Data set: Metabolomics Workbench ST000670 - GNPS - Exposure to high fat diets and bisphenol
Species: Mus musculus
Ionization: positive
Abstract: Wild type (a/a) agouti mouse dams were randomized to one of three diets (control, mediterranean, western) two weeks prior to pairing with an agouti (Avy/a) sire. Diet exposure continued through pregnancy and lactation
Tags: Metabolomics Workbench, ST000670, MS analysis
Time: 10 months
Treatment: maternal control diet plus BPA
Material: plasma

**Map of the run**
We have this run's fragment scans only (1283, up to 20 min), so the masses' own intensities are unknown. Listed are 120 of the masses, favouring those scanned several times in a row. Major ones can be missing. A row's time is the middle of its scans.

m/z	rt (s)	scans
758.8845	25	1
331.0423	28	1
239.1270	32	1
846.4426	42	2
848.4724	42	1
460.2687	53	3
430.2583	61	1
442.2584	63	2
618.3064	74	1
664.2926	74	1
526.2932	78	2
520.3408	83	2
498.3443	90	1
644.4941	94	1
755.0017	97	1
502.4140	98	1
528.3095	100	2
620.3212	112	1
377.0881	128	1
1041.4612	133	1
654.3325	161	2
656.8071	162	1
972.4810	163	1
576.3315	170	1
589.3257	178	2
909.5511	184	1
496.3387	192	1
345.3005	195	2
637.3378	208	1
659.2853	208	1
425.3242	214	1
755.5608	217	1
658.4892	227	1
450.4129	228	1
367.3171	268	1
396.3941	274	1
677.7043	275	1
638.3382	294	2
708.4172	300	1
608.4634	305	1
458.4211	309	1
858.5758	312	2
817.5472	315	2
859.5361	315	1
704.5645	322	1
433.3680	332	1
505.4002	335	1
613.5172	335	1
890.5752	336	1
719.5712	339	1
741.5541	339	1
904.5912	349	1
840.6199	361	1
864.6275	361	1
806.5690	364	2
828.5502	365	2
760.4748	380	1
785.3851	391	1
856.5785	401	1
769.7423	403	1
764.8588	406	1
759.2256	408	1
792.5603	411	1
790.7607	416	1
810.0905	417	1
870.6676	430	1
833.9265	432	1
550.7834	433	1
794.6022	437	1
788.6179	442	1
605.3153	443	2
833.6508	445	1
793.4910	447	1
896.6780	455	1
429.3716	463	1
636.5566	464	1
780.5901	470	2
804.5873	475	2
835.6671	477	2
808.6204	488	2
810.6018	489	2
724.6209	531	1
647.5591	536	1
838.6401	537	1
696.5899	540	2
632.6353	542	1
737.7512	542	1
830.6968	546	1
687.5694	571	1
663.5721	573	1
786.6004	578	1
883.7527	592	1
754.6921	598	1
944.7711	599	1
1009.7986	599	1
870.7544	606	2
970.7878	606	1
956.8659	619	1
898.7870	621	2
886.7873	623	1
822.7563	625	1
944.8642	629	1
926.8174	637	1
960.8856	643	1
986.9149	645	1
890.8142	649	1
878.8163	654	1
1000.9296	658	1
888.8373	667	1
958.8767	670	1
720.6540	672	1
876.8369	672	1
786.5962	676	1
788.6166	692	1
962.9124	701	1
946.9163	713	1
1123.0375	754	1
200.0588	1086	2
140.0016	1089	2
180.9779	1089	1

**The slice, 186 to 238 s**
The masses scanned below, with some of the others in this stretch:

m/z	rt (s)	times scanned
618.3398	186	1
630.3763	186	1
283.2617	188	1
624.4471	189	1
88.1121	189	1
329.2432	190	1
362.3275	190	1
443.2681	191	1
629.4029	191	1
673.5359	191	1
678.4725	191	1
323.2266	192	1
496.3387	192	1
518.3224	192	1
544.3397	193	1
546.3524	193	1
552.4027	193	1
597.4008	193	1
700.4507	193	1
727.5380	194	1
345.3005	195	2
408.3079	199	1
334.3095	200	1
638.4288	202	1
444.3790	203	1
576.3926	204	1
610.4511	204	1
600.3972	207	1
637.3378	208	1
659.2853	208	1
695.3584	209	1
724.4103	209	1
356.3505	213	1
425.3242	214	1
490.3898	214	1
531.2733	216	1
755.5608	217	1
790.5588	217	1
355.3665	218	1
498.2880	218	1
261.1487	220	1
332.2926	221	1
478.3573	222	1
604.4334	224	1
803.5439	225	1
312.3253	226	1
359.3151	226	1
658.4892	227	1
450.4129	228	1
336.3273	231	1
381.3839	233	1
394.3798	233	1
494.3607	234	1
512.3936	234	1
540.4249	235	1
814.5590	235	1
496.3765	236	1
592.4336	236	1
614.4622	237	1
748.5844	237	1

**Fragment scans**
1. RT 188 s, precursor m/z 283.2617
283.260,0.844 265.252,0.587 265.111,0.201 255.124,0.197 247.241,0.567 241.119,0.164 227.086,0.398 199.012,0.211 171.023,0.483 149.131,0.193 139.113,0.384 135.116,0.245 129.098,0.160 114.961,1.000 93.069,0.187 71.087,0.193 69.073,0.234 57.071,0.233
Precursor loses H2O to 265.252, 2 H2O to 247.241.

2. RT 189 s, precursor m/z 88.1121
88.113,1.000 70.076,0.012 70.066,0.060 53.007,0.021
Composition C5H14N+; not identified further.

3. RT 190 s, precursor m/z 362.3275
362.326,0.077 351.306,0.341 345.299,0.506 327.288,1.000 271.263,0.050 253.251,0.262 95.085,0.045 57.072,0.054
Likely the lipid MG 17:0 (C20H40O4, [M+NH4]+).
Fragment ions:
362.326 C20H44NO4+ precursor
345.299 C20H41O4+ loss of NH3
327.288 C20H39O3+ loss of H2O + NH3
271.263 C17H35O2+ loss of C3H9NO2
95.085 C7H11+

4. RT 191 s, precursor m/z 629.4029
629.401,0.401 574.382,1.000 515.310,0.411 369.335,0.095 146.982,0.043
Likely formula C35H58O8 ([M+Na]+, ion C35H58NaO8+). Class: Prenol lipids. Another ion of the same compound would help confirm this.
Fragment ions:
629.401 C35H58NaO8+ precursor
574.382 C32H55NaO7+•
369.335 C23H45O3+

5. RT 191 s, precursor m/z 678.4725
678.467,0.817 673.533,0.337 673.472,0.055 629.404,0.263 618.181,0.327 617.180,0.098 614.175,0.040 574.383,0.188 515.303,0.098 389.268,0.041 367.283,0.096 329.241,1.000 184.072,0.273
Ion formula probably C35H69NO9P+. This scan alone may not settle the call.

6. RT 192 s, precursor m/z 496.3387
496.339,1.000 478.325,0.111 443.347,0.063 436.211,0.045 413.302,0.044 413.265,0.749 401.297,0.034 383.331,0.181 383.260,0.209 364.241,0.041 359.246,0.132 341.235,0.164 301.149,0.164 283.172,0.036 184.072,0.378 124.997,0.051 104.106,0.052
LPC 16:0, C24H50NO7P, [M+H]+; lysophosphatidylcholine by its class-specific fragments. Branching and the place of the chain on the backbone are not determined.
Fragment ions:
496.339 C24H51NO7P+ precursor
413.302 C20H46O6P+ loss of C4H5NO
413.265 C19H42O7P+ loss of C5H9N
383.260 C21H38NO3P+•

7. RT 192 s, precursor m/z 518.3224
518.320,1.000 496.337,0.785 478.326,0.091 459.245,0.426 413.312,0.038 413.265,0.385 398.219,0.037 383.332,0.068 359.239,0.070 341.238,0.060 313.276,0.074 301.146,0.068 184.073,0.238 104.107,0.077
Comes out with scan 6, and together they fit one molecule, C24H50NO7P, as [M+H]+ there and [M+Na]+ here. So this ion is probably C24H50NNaO7P+.

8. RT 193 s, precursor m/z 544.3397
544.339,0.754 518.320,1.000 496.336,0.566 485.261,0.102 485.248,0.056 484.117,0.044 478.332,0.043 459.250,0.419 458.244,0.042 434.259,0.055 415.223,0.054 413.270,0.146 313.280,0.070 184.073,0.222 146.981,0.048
Tentatively the lipid LPC 18:1 (C26H52NO7P, [M+Na]+). This scan alone may not settle the call.
Fragment ions:
544.339 C26H52NNaO7P+ precursor
518.320 C24H50NNaO7P+ loss of C2H2
478.332 C24H49NO6P+ loss of C2H3NaO
459.250 C21H41NaO7P+ loss of C5H11N
415.223 C19H37NaO6P+ loss of C7H15NO
146.981 C2H5NaO4P+

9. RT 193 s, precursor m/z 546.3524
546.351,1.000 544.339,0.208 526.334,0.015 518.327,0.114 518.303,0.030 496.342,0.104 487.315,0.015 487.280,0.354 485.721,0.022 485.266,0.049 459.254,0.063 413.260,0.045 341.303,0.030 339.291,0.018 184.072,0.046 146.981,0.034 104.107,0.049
Likely formula C26H54NO7P ([M+Na]+, ion C26H54NNaO7P+). Class: Glycerophospholipids.
Fragment ions:
546.351 C26H54NNaO7P+ precursor
496.342 C24H51NO7P+ loss of C2H3Na
487.315 C24H49NaO6P+ loss of C2H5NO
487.280 C23H45NaO7P+ loss of C3H9N
339.291 C21H39O3+
146.981 C2H5NaO4P+
104.107 C5H14NO+

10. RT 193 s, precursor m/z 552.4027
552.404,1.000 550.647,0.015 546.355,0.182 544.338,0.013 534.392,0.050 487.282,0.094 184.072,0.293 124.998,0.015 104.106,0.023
Lipid: LPC 20:0 (C28H58NO7P, [M+H]+).
Fragment ions:
552.404 C28H59NO7P+ precursor
534.392 C28H57NO6P+ loss of H2O
104.106 C5H14NO+

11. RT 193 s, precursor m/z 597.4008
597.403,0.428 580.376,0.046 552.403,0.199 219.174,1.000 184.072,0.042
Tentatively Cn1c(=O)n(Cc2cc(C(C)(C)C)c(O)c(C(C)(C)C)c2)c(=O)n(Cc2cc(C(C)(C)C)c(O)c(C(C)(C)C)c2)c1=O (C34H49N3O5, [M+NH4]+). Another ion of the same compound would help confirm this.
Fragment ions:
597.403 C34H53N4O5+ precursor
580.376 C34H50N3O5+ loss of NH3
552.403 C33H52N4O3+•
219.174 C15H23O+

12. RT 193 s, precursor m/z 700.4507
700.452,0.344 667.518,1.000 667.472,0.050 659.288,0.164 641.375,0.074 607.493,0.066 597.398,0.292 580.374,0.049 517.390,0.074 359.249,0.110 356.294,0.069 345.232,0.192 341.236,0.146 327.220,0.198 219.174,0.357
Ion formula probably C35H68NNaO9P+. Another ion of the same compound would help confirm this.

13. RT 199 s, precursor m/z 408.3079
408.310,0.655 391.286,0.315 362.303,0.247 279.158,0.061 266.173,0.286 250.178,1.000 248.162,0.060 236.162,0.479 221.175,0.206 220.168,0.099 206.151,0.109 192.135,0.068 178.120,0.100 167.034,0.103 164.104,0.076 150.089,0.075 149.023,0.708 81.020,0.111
Ion formula probably C22H43NNaO4+.
Fragment ions:
408.310 C22H43NNaO4+ precursor
362.303 C21H41NNaO2+ loss of CH2O2
279.158 C14H24NaO4+ loss of C8H19N
266.173 C13H25NNaO3+ loss of C9H18O
250.178 C13H25NNaO2+ loss of C9H18O2
248.162 C13H23NNaO2+ loss of C9H20O2
236.162 C12H23NNaO2+ loss of C10H20O2
221.175 C11H25O4+ loss of C11H18NNa
220.168 C12H23NNaO+ loss of C10H20O3
206.151 C11H21NNaO+
192.135 C10H19NNaO+
178.120 C9H17NNaO+
164.104 C8H15NNaO+
150.089 C7H13NNaO+

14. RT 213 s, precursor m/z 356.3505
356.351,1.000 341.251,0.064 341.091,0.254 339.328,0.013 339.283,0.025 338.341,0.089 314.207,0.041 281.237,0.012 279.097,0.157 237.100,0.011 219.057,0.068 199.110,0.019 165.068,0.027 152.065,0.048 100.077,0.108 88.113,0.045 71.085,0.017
Precursor loses H2O to 338.341. Low-mass fragments fit 88.113 C5H14N+, 71.085 C5H11+.

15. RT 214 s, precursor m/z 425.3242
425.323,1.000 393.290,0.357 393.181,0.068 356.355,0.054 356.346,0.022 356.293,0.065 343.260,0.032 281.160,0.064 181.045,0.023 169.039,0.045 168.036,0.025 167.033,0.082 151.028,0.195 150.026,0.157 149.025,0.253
Ion formula probably C23H46NaO5+. Another ion of the same compound would help confirm this.

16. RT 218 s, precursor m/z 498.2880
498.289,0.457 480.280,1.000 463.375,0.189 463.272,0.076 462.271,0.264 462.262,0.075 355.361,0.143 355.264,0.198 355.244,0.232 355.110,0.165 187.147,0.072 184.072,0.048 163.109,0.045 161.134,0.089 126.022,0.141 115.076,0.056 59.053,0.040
Composition C26H44NO6S+; not identified further. Class: Steroids and steroid derivatives.
Fragment ions:
498.289 C26H44NO6S+ precursor
480.280 C26H42NO5S+ loss of H2O
462.271 C26H40NO4S+ loss of 2 H2O
355.264 C24H35O2+
355.244 C24H35S+
187.147 C14H19+
126.022 C2H8NO3S+
115.076 C6H11O2+

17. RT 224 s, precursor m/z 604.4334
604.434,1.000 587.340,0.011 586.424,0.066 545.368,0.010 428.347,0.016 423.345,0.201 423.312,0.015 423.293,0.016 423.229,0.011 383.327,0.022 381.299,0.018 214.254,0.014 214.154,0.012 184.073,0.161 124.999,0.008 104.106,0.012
LPC 24:2, C32H62NO7P, [M+H]+; lysophosphatidylcholine by its class-specific fragments.
Fragment ions:
604.434 C32H63NO7P+ precursor
586.424 C32H61NO6P+ loss of H2O
381.299 C23H41O4+
214.254 C14H32N+
184.073 C5H15NO4P+
124.999 C2H6O4P+
104.106 C5H14NO+

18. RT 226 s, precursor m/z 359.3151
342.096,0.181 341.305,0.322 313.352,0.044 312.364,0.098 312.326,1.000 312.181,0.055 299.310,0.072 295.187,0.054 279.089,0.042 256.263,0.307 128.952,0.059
Composition C21H43O4+; not identified further. This scan alone may not settle the call. Much of the strong signal is not assigned to this ion.

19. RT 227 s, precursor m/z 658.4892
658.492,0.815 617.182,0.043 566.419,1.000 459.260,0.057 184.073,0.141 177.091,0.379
Candidate ion formulas, none certain: C36H68NO9+, score 0.50. Assuming C36H68NO9+: fragments: 459.260 C23H39O9+, 177.091 C11H13O2+.

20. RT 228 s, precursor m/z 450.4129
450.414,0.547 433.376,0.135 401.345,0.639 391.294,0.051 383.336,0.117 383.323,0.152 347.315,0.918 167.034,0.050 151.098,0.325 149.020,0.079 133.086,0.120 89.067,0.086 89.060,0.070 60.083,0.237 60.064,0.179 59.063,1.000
Low-mass fragments fit 133.086 C6H13O3+, 89.060 C4H9O2+.

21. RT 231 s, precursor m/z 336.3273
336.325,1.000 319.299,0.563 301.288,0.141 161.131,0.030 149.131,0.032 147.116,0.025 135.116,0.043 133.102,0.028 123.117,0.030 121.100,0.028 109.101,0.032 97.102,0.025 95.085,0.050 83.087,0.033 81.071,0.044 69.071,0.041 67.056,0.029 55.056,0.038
Composition C22H42NO+; not identified further.
Fragment ions:
336.325 C22H42NO+ precursor
319.299 C22H39O+ loss of NH3
301.288 C22H37+ loss of H2O + NH3
147.116 C11H15+
135.116 C10H15+
133.102 C10H13+
123.117 C9H15+
121.100 C9H13+
109.101 C8H13+
97.102 C7H13+
95.085 C7H11+
83.087 C6H11+
81.071 C6H9+
69.071 C5H9+

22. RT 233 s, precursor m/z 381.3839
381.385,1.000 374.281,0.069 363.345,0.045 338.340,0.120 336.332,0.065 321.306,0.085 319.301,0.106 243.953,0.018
Composition C24H49N2O+; not identified further. This scan alone may not settle the call.

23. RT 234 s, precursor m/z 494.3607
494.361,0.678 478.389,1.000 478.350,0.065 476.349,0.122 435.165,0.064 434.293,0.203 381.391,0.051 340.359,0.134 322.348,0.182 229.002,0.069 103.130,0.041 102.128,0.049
Ion formula probably C25H53NO6P+. This scan alone may not settle the call. Much of the strong signal is not assigned to this ion.

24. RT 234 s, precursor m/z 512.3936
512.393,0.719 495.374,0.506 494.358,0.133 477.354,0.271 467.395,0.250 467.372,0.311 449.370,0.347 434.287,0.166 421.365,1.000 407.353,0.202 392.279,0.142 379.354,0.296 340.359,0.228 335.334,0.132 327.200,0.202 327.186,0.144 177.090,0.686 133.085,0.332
Composition C29H54NO6+; not identified further. This scan alone may not settle the call.

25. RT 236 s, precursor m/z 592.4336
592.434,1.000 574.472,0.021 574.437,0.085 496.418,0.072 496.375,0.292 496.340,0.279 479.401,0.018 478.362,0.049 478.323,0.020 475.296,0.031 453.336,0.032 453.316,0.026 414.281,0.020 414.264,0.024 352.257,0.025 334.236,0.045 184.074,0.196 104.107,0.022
[M+H]+ of LPC 23:1, C31H62NO7P (rule-based lipid annotation).
Fragment ions:
592.434 C31H63NO7P+ precursor
496.375 C25H55NO6P+ loss of C6H8O
496.340 C24H51NO7P+ loss of C7H12
453.336 C23H50O6P+ loss of C8H13NO
414.264 C18H41NO7P+ loss of C13H22
184.074 C5H15NO4P+
104.107 C5H14NO+

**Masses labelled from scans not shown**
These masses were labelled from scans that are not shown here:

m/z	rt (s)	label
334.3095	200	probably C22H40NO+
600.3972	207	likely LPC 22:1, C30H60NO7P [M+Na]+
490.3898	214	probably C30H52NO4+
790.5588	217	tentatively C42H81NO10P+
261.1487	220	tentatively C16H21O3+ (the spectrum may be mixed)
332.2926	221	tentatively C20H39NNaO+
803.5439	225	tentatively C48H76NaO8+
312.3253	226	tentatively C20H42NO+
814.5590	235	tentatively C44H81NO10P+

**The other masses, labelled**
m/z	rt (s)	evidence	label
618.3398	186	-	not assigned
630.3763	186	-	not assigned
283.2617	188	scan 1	not assigned
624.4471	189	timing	probably [M+NH4]+ of the molecule that gives 629.4029 (C35H58O8)
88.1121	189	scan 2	probably C5H14N+
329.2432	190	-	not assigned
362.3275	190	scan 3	likely MG 17:0, C20H40O4 [M+NH4]+
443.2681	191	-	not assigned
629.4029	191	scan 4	probably C35H58O8 [M+Na]+
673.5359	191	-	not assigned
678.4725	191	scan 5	tentatively C35H69NO9P+
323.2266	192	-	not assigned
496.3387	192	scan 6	LPC 16:0, C24H50NO7P [M+H]+
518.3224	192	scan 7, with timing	probably [M+Na]+ of the molecule that gives 496.3387 (LPC 16:0)
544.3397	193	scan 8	tentatively LPC 18:1, C26H52NO7P [M+Na]+
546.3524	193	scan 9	probably C26H54NO7P [M+Na]+
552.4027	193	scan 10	LPC 20:0, C28H58NO7P [M+H]+
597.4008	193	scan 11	tentatively Cn1c(=O)n(Cc2cc(C(C)(C)C)c(O)c(C(C)(C)C)c2)c(=O)n(Cc2cc(C(C)(C)C)c(O)c(C(C)(C)C)c2)c1=O, C34H49N3O5 [M+NH4]+, usually a lab contaminant
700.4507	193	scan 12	tentatively C35H68NNaO9P+
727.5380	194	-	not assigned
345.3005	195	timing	probably [M+H]+ of the molecule that gives 362.3275 (likely MG 17:0)
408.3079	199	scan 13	tentatively C22H43NNaO4+
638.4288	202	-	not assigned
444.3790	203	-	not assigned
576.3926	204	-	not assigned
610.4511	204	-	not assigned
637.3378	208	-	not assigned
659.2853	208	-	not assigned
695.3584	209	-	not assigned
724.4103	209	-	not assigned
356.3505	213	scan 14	not assigned
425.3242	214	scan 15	tentatively C23H46NaO5+
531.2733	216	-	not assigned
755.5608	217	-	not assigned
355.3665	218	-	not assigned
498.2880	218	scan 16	C26H44NO6S+
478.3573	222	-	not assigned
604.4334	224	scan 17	LPC 24:2, C32H62NO7P [M+H]+
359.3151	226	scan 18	probably C21H43O4+ (the spectrum may be mixed)
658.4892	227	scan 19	not assigned
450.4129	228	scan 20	not assigned
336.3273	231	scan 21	C22H42NO+
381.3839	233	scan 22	probably C24H49N2O+
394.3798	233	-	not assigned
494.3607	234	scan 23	tentatively C25H53NO6P+ (the spectrum may be mixed)
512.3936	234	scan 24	probably C29H54NO6+
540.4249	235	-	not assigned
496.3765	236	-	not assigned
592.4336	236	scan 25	LPC 23:1, C31H62NO7P [M+H]+
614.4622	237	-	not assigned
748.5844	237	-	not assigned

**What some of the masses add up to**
- At 190 s, 2 masses probably come from one molecule, likely MG 17:0 (C20H40O4): 362.3275 [M+NH4]+ and 345.3005 [M+H]+.
- At 191 s, 2 masses probably come from one molecule, C35H58O8: 629.4029 [M+Na]+ and 624.4471 [M+NH4]+.
- At 192 s, 2 masses probably come from one molecule, LPC 16:0 (C24H50NO7P): 496.3387 [M+H]+ and 518.3224 [M+Na]+.